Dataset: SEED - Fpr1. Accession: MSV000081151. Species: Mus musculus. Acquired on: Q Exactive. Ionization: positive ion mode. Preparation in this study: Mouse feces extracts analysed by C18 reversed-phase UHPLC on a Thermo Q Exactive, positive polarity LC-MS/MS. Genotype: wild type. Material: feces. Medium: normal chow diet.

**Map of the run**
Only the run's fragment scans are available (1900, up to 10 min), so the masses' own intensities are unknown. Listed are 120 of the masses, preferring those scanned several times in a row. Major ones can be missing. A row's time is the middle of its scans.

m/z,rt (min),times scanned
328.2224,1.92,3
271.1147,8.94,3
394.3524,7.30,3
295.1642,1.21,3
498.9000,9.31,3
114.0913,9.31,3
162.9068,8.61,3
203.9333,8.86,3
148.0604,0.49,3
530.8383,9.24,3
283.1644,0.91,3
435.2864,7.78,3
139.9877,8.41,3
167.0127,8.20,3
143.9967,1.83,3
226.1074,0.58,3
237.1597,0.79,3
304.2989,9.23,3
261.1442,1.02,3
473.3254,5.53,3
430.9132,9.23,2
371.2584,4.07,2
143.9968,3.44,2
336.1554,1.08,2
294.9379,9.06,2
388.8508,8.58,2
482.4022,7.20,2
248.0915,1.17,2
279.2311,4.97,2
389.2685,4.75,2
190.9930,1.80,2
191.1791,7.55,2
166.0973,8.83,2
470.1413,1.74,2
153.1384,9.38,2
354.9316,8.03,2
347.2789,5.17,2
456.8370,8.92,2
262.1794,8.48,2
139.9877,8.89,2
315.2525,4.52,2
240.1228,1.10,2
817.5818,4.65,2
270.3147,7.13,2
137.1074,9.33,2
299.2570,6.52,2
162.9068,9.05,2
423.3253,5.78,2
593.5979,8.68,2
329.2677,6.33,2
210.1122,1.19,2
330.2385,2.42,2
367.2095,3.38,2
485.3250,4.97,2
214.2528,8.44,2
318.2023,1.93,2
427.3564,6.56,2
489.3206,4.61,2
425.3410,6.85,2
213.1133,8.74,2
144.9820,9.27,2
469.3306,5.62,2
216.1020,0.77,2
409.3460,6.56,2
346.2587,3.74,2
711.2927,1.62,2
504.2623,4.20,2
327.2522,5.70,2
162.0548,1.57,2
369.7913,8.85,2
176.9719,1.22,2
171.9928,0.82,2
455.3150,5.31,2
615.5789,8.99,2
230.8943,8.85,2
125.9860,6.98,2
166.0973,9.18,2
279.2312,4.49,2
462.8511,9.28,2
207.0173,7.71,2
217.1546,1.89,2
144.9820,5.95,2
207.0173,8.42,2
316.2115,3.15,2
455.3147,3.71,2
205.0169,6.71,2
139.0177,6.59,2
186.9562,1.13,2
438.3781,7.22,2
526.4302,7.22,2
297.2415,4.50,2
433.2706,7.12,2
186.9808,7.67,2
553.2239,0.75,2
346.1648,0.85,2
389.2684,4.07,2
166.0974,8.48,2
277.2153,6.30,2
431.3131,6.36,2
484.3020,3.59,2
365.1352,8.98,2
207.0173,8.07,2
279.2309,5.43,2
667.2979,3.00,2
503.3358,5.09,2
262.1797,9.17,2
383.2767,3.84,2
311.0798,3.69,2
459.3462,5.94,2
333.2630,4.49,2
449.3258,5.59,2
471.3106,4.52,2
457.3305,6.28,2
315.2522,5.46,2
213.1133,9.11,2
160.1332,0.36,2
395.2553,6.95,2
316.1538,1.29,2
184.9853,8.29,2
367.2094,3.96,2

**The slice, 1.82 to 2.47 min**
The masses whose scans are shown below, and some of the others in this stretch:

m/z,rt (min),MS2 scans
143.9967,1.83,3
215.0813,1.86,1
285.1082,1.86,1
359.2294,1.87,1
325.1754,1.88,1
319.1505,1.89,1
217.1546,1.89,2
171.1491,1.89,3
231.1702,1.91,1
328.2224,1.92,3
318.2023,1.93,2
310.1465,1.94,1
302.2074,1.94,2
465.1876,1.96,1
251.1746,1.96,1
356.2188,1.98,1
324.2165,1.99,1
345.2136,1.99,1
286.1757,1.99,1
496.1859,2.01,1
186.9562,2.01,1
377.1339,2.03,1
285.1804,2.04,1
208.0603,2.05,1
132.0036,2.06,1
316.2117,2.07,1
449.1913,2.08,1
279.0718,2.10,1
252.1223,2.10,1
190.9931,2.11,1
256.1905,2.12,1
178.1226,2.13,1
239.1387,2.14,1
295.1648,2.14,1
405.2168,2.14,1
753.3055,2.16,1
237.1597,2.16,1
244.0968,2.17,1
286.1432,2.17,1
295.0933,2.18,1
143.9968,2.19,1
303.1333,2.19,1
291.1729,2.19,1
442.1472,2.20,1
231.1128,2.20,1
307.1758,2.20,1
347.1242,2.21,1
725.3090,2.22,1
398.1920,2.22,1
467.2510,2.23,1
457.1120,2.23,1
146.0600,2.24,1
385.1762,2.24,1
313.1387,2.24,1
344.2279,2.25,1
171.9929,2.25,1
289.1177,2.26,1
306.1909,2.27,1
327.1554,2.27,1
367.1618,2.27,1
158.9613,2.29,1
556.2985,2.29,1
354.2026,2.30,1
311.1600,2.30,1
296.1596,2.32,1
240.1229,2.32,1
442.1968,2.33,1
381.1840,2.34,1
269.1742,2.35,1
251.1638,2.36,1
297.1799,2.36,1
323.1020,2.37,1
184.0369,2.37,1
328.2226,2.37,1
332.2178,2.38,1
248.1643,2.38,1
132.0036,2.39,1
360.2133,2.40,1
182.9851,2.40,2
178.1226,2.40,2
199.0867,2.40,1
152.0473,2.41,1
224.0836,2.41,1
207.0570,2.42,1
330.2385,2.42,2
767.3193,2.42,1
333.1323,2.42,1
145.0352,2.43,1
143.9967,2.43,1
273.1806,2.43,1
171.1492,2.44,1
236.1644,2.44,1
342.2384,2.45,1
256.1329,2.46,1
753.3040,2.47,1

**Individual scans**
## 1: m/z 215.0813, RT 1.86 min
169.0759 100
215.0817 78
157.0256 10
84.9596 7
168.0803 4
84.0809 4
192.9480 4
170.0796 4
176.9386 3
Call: Ion formula probably C12H11N2O2+.
Fragment ions:
215.0817: C12H11N2O2+ precursor
169.0759: C11H9N2+ loss of CH2O2
Structure candidates for C12H10N2O2 [M+H]+, most likely first:
4,9-dihydro-3H-pyrido[3,4-b]indole-3-carboxylic acid, O=C(O)C1Cc2c([nH]c3ccccc23)C=N1 (0.35)
other (0.65)

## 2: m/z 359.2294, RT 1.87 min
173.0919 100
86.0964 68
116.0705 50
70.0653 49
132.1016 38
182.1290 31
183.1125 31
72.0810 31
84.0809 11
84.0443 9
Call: Likely formula C16H30N4O5 ([M+H]+, ion C16H31N4O5+). This scan alone may not settle the call.
Fragment ions:
183.1125: C9H15N2O2+
182.1290: C9H16N3O+
173.0919: C7H13N2O3+
132.1016: C6H14NO2+
116.0705: C5H10NO2+
86.0964: C5H12N+
84.0809: C5H10N+
84.0443: C4H6NO+
72.0810: C4H10N+
70.0653: C4H8N+
Structure candidates for C16H30N4O5 [M+H]+, most likely first:
Gln-Val-Leu, CC(C)CC(NC(=O)C(NC(=O)C(N)CCC(N)=O)C(C)C)C(=O)O (0.13)
other (0.87)

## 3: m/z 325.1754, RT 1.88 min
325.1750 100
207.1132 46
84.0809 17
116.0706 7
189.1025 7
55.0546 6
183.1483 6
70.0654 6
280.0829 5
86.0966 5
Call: Ion formula probably C16H25N2O5+.
Fragment ions:
325.1750: C16H25N2O5+ precursor
207.1132: C11H15N2O2+
189.1025: C11H13N2O+
183.1483: C10H19N2O+
116.0706: C5H10NO2+
86.0966: C5H12N+
84.0809: C5H10N+
70.0654: C4H8N+
55.0546: C4H7+

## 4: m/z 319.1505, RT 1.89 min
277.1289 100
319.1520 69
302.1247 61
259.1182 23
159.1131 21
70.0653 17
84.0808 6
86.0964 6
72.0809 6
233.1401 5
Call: Ion formula probably C14H19N6O3+.
Fragment ions:
319.1520: C14H19N6O3+ precursor
302.1247: C14H16N5O3+ loss of NH3
277.1289: C13H17N4O3+ loss of CH2N2
259.1182: C13H15N4O2+ loss of CH4N2O
233.1401: C12H17N4O+ loss of C2H2N2O2
159.1131: C7H15N2O2+
86.0964: C5H12N+
84.0808: C5H10N+
72.0809: C4H10N+
70.0653: C4H8N+

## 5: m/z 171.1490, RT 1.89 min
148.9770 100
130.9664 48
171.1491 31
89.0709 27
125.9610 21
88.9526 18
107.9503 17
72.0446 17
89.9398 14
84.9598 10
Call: Ion formula probably C9H19N2O+. Some main peaks are unassigned, so the spectrum may be mixed.

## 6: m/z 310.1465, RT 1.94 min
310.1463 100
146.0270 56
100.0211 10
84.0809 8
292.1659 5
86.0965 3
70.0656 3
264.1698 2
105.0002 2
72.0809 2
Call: Tentative formulas, best first: C16H24NO3S+ 0.85. Top candidate: [M+H]+ of C16H23NO3S. Under C16H24NO3S+: peaks explained: 146.0270 C5H8NO2S+, 100.0211 C4H6NS+, 86.0965 C5H12N+, 84.0809 C5H10N+, 70.0656 C4H8N+.

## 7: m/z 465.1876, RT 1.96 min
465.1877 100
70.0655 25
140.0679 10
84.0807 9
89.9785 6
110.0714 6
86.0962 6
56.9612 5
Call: Small ions: 86.0962 C5H12N+, 84.0807 C5H10N+, 70.0655 C4H8N+.

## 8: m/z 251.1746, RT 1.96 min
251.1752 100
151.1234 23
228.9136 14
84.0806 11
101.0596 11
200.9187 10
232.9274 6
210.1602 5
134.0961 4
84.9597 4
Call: Ion formula probably C14H23N2O2+. This scan alone may not settle the call.
Fragment ions:
251.1752: C14H23N2O2+ precursor
151.1234: C9H15N2+
134.0961: C9H12N+
101.0596: C5H9O2+
84.0806: C5H10N+

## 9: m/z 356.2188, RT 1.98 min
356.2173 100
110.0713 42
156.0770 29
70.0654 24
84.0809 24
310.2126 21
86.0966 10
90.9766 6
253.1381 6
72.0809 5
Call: Likely formula C17H29N3O5 ([M+H]+, ion C17H30N3O5+). Likely class: Carboxylic acids and derivatives. This scan alone may not settle the call.
Fragment ions:
356.2173: C17H30N3O5+ precursor
310.2126: C16H28N3O3+ loss of CH2O2
156.0770: C6H10N3O2+
110.0713: C5H8N3+
86.0966: C5H12N+
84.0809: C5H10N+
72.0809: C4H10N+
70.0654: C4H8N+

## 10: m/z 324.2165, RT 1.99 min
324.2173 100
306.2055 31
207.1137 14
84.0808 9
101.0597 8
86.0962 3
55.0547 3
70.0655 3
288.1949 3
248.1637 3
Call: Ion formula probably C18H30NO4+.
Fragment ions:
324.2173: C18H30NO4+ precursor
306.2055: C18H28NO3+ loss of H2O
288.1949: C18H26NO2+ loss of 2 H2O
248.1637: C15H22NO2+ loss of C3H8O2
101.0597: C5H9O2+
86.0962: C5H12N+
84.0808: C5H10N+
70.0655: C4H8N+
55.0547: C4H7+

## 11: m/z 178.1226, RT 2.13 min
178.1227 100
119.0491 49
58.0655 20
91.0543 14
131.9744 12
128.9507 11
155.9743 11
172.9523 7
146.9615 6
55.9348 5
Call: Composition C11H16NO+; not identified further.
Fragment ions:
178.1227: C11H16NO+ precursor
119.0491: C8H7O+ loss of C3H9N
91.0543: C7H7+ loss of C4H9NO
58.0655: C3H8N+

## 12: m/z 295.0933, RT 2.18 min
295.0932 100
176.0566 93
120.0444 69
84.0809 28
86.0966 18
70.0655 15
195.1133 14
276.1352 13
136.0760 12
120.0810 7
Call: Composition C14H11N6O2+; not identified further. Likely class: Pteridines and derivatives.
Fragment ions:
295.0932: C14H11N6O2+ precursor
176.0566: C7H6N5O+
120.0444: C7H6NO+

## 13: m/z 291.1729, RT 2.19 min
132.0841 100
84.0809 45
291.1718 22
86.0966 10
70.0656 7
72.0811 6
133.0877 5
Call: Level 3: related to the [M+H]+ ion of Met-Leu, CSCCC(N)C(=O)NC(CC(C)C)C(=O)O, with +C2H4 (+28.0313 Da). That gives C13H26N2O3S ([M+H]+). The link is tentative.
Fragment ions:
291.1718: C13H27N2O3S+ precursor
132.0841: C6H14NS+
86.0966: C5H12N+
84.0809: C5H10N+
70.0656: C4H8N+

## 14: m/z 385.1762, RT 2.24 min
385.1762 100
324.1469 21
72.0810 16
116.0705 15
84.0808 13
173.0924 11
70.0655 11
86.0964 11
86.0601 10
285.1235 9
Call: Tentative formulas, best first: C21H25N2O5+ 0.25. Small ions: 116.0705 C5H10NO2+, 86.0964 C5H12N+, 86.0601 C4H8NO+, 84.0808 C5H10N+, 72.0810 C4H10N+, 70.0655 C4H8N+.

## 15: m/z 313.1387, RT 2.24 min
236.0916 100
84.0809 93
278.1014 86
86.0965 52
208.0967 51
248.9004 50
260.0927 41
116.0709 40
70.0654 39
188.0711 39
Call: Ion formula probably C14H21N2O6+.
Fragment ions:
278.1014: C14H16NO5+ loss of H2O + NH3
260.0927: C14H14NO4+ loss of 2 H2O + NH3
236.0916: C12H14NO4+ loss of C2H7NO2
208.0967: C11H14NO3+
188.0711: C11H10NO2+
116.0709: C5H10NO2+
86.0965: C5H12N+
84.0809: C5H10N+
70.0654: C4H8N+

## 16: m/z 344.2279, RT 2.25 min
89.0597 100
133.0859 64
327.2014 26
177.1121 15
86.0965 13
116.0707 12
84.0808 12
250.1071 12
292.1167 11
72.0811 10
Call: heptaethylene glycol, OCCOCCOCCOCCOCCOCCOCCO; C14H30O8, [M+NH4]+. No standard was run.
Fragment ions:
327.2014: C14H31O8+ loss of NH3
177.1121: C8H17O4+ (piece *CCOCCOCCOCCO)
133.0859: C6H13O3+ (piece *CCOCCOCCO)
89.0597: C4H9O2+ (piece *CCOCCO)
Structure candidates for C14H30O8 [M+NH4]+, most likely first:
heptaethylene glycol, OCCOCCOCCOCCOCCOCCOCCO (0.91)
other (0.09)

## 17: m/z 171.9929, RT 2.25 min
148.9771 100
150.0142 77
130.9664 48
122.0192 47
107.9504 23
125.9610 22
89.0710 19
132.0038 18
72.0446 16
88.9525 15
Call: Reads as inorganic or metal-containing ion.

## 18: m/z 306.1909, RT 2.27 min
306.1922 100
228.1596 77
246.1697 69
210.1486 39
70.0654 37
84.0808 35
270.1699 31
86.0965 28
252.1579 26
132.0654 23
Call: Likely formula C14H27NO6 ([M+H]+, ion C14H28NO6+).
Fragment ions:
306.1922: C14H28NO6+ precursor
270.1699: C14H24NO4+ loss of 2 H2O
252.1579: C14H22NO3+ loss of 3 H2O
246.1697: C12H24NO4+ loss of C2H4O2
228.1596: C12H22NO3+ loss of C2H6O3
210.1486: C12H20NO2+
132.0654: C5H10NO3+
86.0965: C5H12N+
84.0808: C5H10N+
70.0654: C4H8N+

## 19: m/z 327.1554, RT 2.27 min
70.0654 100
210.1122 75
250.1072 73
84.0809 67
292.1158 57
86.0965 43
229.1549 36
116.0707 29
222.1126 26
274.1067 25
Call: Ion formula probably C15H23N2O6+.
Fragment ions:
274.1067: C15H16NO4+ loss of 2 H2O + NH3
250.1072: C13H16NO4+ loss of C2H7NO2
229.1549: C11H21N2O3+ loss of C4H2O3
222.1126: C12H16NO3+
210.1122: C11H16NO3+
116.0707: C5H10NO2+
86.0965: C5H12N+
84.0809: C5H10N+
70.0654: C4H8N+

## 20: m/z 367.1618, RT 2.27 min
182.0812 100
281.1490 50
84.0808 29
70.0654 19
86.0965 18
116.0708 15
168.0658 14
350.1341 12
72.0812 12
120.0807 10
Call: Tentative formulas, best first: C16H23N4O6+ 0.36; C19H24N2NaO4+ 0.09. Precursor loses NH3 to 350.1341. Small ions: 168.0658 C8H10NO3+, 120.0807 C8H10N+, 116.0708 C5H10NO2+, 86.0965 C5H12N+, 84.0808 C5H10N+, 72.0812 C4H10N+, 70.0654 C4H8N+.

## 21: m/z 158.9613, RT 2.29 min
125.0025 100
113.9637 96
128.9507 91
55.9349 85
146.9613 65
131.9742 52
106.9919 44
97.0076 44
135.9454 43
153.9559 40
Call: Reads as salt cluster ion.

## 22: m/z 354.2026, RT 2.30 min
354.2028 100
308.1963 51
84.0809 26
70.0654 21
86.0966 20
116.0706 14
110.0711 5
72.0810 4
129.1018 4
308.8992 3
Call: Tentative formulas, best first: C17H28N3O5+ 0.88. Top candidate: [M+H]+ of C17H27N3O5. Under C17H28N3O5+: assigned product ions: 308.1963 C16H26N3O3+, 129.1018 C6H13N2O+, 116.0706 C5H10NO2+, 110.0711 C5H8N3+, 86.0966 C5H12N+, 84.0809 C5H10N+, 72.0810 C4H10N+, 70.0654 C4H8N+. Precursor loses CH2O2 to 308.1963.

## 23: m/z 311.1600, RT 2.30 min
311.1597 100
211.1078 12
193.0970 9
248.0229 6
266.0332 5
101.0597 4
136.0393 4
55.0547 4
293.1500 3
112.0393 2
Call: Ion formula probably C15H23N2O5+.
Fragment ions:
311.1597: C15H23N2O5+ precursor
293.1500: C15H21N2O4+ loss of H2O
211.1078: C10H15N2O3+
193.0970: C10H13N2O2+
136.0393: C7H6NO2+
112.0393: C5H6NO2+
101.0597: C5H9O2+
55.0547: C4H7+
Structure candidates for C15H22N2O5 [M+H]+, most likely first:
5-[[3-(4-carboxybutoxy)-2-pyridinyl]amino]pentanoic acid, O=C(O)CCCCNc1ncccc1OCCCCC(=O)O (0.31)
O=C(O)CCCCN(CCCCC(=O)O)c1ncccc1O (in silico) (0.03)
other (0.66)

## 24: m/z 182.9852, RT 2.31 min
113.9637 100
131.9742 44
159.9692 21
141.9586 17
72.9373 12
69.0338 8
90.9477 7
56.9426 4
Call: Reads as inorganic or metal-containing ion.

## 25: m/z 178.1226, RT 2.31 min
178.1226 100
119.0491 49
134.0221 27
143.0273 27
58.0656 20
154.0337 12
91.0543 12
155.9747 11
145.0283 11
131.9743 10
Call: Likely formula C11H15NO ([M+H]+, ion C11H16NO+).

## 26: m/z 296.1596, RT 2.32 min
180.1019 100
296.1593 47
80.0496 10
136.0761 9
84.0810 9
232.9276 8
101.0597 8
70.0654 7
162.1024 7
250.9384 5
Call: Reads as inorganic or metal-containing ion. This scan alone may not settle the call.

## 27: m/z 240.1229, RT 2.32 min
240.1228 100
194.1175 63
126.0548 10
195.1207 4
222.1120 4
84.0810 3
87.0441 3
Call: Likely formula C12H17NO4 ([M+H]+, ion C12H18NO4+). Likely class: Carboxylic acids and derivatives.
Fragment ions:
240.1228: C12H18NO4+ precursor
222.1120: C12H16NO3+ loss of H2O
194.1175: C11H16NO2+ loss of CH2O2
126.0548: C6H8NO2+
87.0441: C4H7O2+
84.0810: C5H10N+

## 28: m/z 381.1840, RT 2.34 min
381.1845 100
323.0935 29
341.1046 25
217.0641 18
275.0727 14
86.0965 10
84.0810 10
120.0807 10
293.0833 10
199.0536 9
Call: Small ions: 120.0807 C8H10N+, 86.0965 C5H12N+, 84.0810 C5H10N+.

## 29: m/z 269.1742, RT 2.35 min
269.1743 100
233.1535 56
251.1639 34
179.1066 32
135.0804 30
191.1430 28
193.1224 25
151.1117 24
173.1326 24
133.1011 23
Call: Likely formula C15H24O4 ([M+H]+, ion C15H25O4+).
Fragment ions:
269.1743: C15H25O4+ precursor
251.1639: C15H23O3+ loss of H2O
233.1535: C15H21O2+ loss of 2 H2O
193.1224: C12H17O2+ loss of C3H8O2
191.1430: C13H19O+ loss of C2H6O3
179.1066: C11H15O2+ loss of C4H10O2
173.1326: C13H17+
151.1117: C10H15O+
135.0804: C9H11O+
133.1011: C10H13+
Structure candidates for C15H24O4 [M+H]+, most likely first:
Deoxydihydro-artemisinin, CC1CCC2C(C)C(O)OC3OC4(C)CCC1C32O4 (0.10)
CC1CCC2C(C)COC3OC4(C)CCC1C32OO4 (0.03)
other (0.87)

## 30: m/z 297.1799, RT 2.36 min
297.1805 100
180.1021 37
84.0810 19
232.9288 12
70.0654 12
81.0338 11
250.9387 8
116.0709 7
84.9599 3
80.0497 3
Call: Small ions: 116.0709 C5H10NO2+, 84.0810 C5H10N+, 81.0338 C5H5O+, 80.0497 C5H6N+, 70.0654 C4H8N+.

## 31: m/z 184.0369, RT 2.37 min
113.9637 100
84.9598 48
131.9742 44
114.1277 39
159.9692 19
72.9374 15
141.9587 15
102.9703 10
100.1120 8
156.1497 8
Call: Unknown.

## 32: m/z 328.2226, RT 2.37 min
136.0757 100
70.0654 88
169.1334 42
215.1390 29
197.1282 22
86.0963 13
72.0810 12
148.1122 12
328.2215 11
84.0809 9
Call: [M+H]+ of C16H29N3O4; a weak lead is Ile-Pro-Val, CCC(C)C(N)C(=O)N1CCCC1C(=O)NC(C(=O)O)C(C)C or something close to it.
Fragment ions:
328.2215: C16H30N3O4+ precursor
215.1390: C10H19N2O3+
197.1282: C10H17N2O2+
169.1334: C9H17N2O+
148.1122: C10H14N+
136.0757: C8H10NO+
86.0963: C5H12N+
84.0809: C5H10N+
72.0810: C4H10N+
70.0654: C4H8N+

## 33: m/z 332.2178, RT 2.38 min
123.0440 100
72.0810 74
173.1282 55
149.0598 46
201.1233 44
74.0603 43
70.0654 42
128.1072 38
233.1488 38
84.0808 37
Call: Likely formula C15H29N3O5 ([M+H]+, ion C15H30N3O5+).
Fragment ions:
233.1488: C10H21N2O4+ loss of C5H9NO
201.1233: C9H17N2O3+
173.1282: C8H17N2O2+
149.0598: C9H9O2+
128.1072: C7H14NO+
123.0440: C7H7O2+
84.0808: C5H10N+
74.0603: C3H8NO+
72.0810: C4H10N+
70.0654: C4H8N+

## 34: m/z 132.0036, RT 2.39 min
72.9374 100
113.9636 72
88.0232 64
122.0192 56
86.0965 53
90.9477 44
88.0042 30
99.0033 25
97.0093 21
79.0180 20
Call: Not annotated.

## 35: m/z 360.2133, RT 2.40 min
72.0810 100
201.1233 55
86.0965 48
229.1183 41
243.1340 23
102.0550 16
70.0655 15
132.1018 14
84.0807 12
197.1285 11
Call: Likely formula C16H29N3O6 ([M+H]+, ion C16H30N3O6+).
Fragment ions:
243.1340: C11H19N2O4+
229.1183: C10H17N2O4+
201.1233: C9H17N2O3+
197.1285: C10H17N2O2+
132.1018: C6H14NO2+
102.0550: C4H8NO2+
86.0965: C5H12N+
84.0807: C5H10N+
72.0810: C4H10N+
70.0655: C4H8N+
Structure candidates for C16H29N3O6 [M+H]+, most likely first:
Val-Glu-Ile, CCC(C)C(NC(=O)C(CCC(=O)O)NC(=O)C(N)C(C)C)C(=O)O (0.07)
Glu-Val-Ile, CCC(C)C(NC(=O)C(NC(=O)C(N)CCC(=O)O)C(C)C)C(=O)O (0.03)
other (0.90)

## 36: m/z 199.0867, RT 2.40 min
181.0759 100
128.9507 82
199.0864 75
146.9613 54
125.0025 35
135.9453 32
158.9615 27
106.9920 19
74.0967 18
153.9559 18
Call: Likely formula C12H10N2O ([M+H]+, ion C12H11N2O+). Some main peaks are unassigned, so the spectrum may be mixed.

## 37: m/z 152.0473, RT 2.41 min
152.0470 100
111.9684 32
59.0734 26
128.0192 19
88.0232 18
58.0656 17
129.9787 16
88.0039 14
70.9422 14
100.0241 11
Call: Small ions: 58.0656 C3H8N+.

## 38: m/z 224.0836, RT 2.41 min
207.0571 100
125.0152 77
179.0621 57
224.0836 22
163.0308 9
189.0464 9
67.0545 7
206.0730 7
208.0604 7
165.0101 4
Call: Tentative: Norketamine (C12H14ClNO, [M+H]+), NC1(c2ccccc2Cl)CCCCC1=O, or a close isomer. Class: Benzene and substituted derivatives.
Fragment ions:
224.0836: C12H15ClNO+ precursor
207.0571: C12H12ClO+ loss of NH3
206.0730: C12H13ClN+ loss of H2O
189.0464: C12H10Cl+ loss of H2O + NH3
179.0621: C11H12Cl+ loss of CH3NO
165.0101: C9H6ClO+ loss of C3H9N
163.0308: C10H8Cl+ loss of C2H7NO
125.0152: C7H6Cl+ loss of C5H9NO
67.0545: C5H7+

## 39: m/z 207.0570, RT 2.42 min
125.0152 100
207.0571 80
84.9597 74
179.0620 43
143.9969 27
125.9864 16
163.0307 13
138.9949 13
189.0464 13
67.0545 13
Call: Appears at about the same time as scan 38, and the two masses fit one molecule, C12H14ClNO, as [M+H]+ there and [M+H-NH3]+ here. The ion is then C12H12ClO+.
Fragment ions:
207.0571: C12H12ClO+ precursor
189.0464: C12H10Cl+ loss of H2O
179.0620: C11H12Cl+ loss of CO
163.0307: C10H8Cl+ loss of C2H4O
138.9949: C7H4ClO+ loss of C5H8
125.9864: C6H3ClO+•
125.0152: C7H6Cl+ loss of C5H6O
67.0545: C5H7+
Structure candidates, most likely first:
2-(2-chlorophenyl)-2-hydroxycyclohexan-1-one, O=C1CCCCC1(O)c1ccccc1Cl as [M+H-H2O]+ (0.20)
2-(4-chlorophenyl)cyclohex-2-en-1-one, O=C1CCCC=C1c1ccc(Cl)cc1 as [M+H]+ (0.04)
2-[(2-chlorophenyl)methylidene]cyclopentan-1-one, O=C1CCCC1=Cc1ccccc1Cl as [M+H]+ (0.03)
other (0.73)

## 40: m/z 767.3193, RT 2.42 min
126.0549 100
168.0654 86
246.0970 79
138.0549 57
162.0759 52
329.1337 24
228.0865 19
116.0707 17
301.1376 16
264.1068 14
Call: Small ions: 116.0707 C5H10NO2+.

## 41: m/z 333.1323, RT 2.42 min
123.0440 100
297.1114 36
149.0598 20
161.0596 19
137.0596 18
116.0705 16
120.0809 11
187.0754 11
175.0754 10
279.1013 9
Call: Precursor loses 2 H2O to 297.1114, C6H10O4 to 187.0754. Small ions: 120.0809 C8H10N+, 116.0705 C5H10NO2+.

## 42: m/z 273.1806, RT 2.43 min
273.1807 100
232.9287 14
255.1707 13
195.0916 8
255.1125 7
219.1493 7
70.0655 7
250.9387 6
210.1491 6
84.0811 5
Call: Ion formula probably C13H25N2O4+. This scan alone may not settle the call.
Fragment ions:
273.1807: C13H25N2O4+ precursor
255.1707: C13H23N2O3+ loss of H2O
219.1493: C13H19N2O+ loss of 3 H2O
210.1491: C12H20NO2+ loss of CH5NO2
84.0811: C5H10N+
70.0655: C4H8N+

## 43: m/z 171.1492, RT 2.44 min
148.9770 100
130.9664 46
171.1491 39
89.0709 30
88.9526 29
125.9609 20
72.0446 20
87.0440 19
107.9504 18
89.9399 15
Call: Ion formula probably C9H19N2O+. Some main peaks are unassigned, so the spectrum may be mixed.

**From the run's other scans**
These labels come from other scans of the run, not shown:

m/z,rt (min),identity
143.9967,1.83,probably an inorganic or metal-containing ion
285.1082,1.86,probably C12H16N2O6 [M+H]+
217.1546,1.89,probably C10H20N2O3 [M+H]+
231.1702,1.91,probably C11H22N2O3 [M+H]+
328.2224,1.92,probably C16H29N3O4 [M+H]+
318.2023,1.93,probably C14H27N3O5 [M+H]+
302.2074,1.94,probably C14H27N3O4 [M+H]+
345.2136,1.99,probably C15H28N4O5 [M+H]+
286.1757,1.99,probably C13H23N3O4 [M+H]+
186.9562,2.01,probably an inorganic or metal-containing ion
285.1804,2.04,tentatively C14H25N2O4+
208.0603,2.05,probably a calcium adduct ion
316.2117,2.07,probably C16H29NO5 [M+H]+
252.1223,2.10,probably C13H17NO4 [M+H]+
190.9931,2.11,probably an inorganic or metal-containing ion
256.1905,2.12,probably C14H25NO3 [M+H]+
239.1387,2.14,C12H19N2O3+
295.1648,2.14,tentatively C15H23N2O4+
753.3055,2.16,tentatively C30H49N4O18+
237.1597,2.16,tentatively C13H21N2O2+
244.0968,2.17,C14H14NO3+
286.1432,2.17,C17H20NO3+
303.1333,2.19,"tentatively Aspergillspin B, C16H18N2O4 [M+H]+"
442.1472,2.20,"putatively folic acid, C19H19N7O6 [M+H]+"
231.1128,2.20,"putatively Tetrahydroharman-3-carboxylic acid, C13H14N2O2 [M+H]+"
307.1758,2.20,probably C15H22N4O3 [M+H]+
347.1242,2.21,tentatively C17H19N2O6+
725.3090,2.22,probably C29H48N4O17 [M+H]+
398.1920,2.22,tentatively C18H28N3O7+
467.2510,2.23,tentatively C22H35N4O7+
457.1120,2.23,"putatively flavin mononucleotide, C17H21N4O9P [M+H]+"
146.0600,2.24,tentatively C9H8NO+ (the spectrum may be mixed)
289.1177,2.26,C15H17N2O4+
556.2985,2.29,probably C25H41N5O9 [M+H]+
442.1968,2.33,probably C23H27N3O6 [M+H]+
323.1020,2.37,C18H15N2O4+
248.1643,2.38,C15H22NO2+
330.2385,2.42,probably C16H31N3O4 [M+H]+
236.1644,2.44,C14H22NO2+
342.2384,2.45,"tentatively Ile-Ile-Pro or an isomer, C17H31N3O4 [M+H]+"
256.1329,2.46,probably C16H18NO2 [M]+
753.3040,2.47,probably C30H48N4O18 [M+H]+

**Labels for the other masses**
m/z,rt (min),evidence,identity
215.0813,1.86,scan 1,tentatively C12H11N2O2+
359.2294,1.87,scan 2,probably C16H30N4O5 [M+H]+
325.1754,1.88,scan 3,tentatively C16H25N2O5+
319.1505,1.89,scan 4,tentatively C14H19N6O3+
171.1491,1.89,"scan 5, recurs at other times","tentatively C9H19N2O+ (the spectrum may be mixed) (perhaps background, or a peak's tail)"
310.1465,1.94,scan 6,no label
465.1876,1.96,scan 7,no label
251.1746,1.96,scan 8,tentatively C14H23N2O2+
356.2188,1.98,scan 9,probably C17H29N3O5 [M+H]+
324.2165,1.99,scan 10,tentatively C18H30NO4+
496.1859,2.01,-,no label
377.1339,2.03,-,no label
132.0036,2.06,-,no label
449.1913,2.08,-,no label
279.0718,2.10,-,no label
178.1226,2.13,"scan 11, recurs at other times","C11H16NO+ (perhaps background, or a peak's tail)"
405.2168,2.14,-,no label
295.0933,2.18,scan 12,C14H11N6O2+
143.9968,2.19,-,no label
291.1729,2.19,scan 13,probably C13H26N2O3S [M+H]+
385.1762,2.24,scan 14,no label
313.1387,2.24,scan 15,tentatively C14H21N2O6+
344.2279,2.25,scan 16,"heptaethylene glycol, C14H30O8 [M+NH4]+, usually a lab contaminant"
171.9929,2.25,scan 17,probably an inorganic or metal-containing ion
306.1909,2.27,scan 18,probably C14H27NO6 [M+H]+
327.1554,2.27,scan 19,tentatively C15H23N2O6+
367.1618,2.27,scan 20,no label
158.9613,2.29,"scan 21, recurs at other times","probably a salt cluster ion (perhaps background, or a peak's tail)"
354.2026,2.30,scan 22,no label
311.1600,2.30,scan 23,tentatively C15H23N2O5+
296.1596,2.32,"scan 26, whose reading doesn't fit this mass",no label
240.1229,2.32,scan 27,probably C12H17NO4 [M+H]+
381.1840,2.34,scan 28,no label
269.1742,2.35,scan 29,probably C15H24O4 [M+H]+
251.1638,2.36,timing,probably [M+H-H2O]+ of the molecule that gives 269.1742 (C15H24O4)
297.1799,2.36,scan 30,no label
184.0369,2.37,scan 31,no label
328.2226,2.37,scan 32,"tentatively Ile-Pro-Val or an isomer, C16H29N3O4 [M+H]+"
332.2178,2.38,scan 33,probably C15H29N3O5 [M+H]+
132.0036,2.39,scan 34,no label
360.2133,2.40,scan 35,probably C16H29N3O6 [M+H]+
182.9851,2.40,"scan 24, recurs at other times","probably an inorganic or metal-containing ion (perhaps background, or a peak's tail)"
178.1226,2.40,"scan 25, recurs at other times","probably C11H15NO [M+H]+ (perhaps background, or a peak's tail)"
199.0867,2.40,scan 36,probably C12H10N2O [M+H]+ (the spectrum may be mixed)
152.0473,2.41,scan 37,no label
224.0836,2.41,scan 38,"tentatively Norketamine or an isomer, C12H14ClNO [M+H]+"
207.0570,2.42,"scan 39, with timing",probably [M+H-NH3]+ of the molecule that gives 224.0836 (tentatively Norketamine or an isomer)
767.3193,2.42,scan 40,no label
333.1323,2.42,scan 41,no label
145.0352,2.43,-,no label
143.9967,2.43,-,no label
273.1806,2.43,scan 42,tentatively C13H25N2O4+
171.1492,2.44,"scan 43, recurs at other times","tentatively C9H19N2O+ (the spectrum may be mixed) (perhaps background, or a peak's tail)"

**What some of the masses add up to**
- At 2.35 min, 2 masses probably come from one molecule, C15H24O4: 269.1742 [M+H]+ and 251.1638 [M+H-H2O]+.
- At 2.41 min, 2 masses probably come from one molecule, tentatively Norketamine or an isomer (C12H14ClNO): 224.0836 [M+H]+ and 207.0570 [M+H-NH3]+.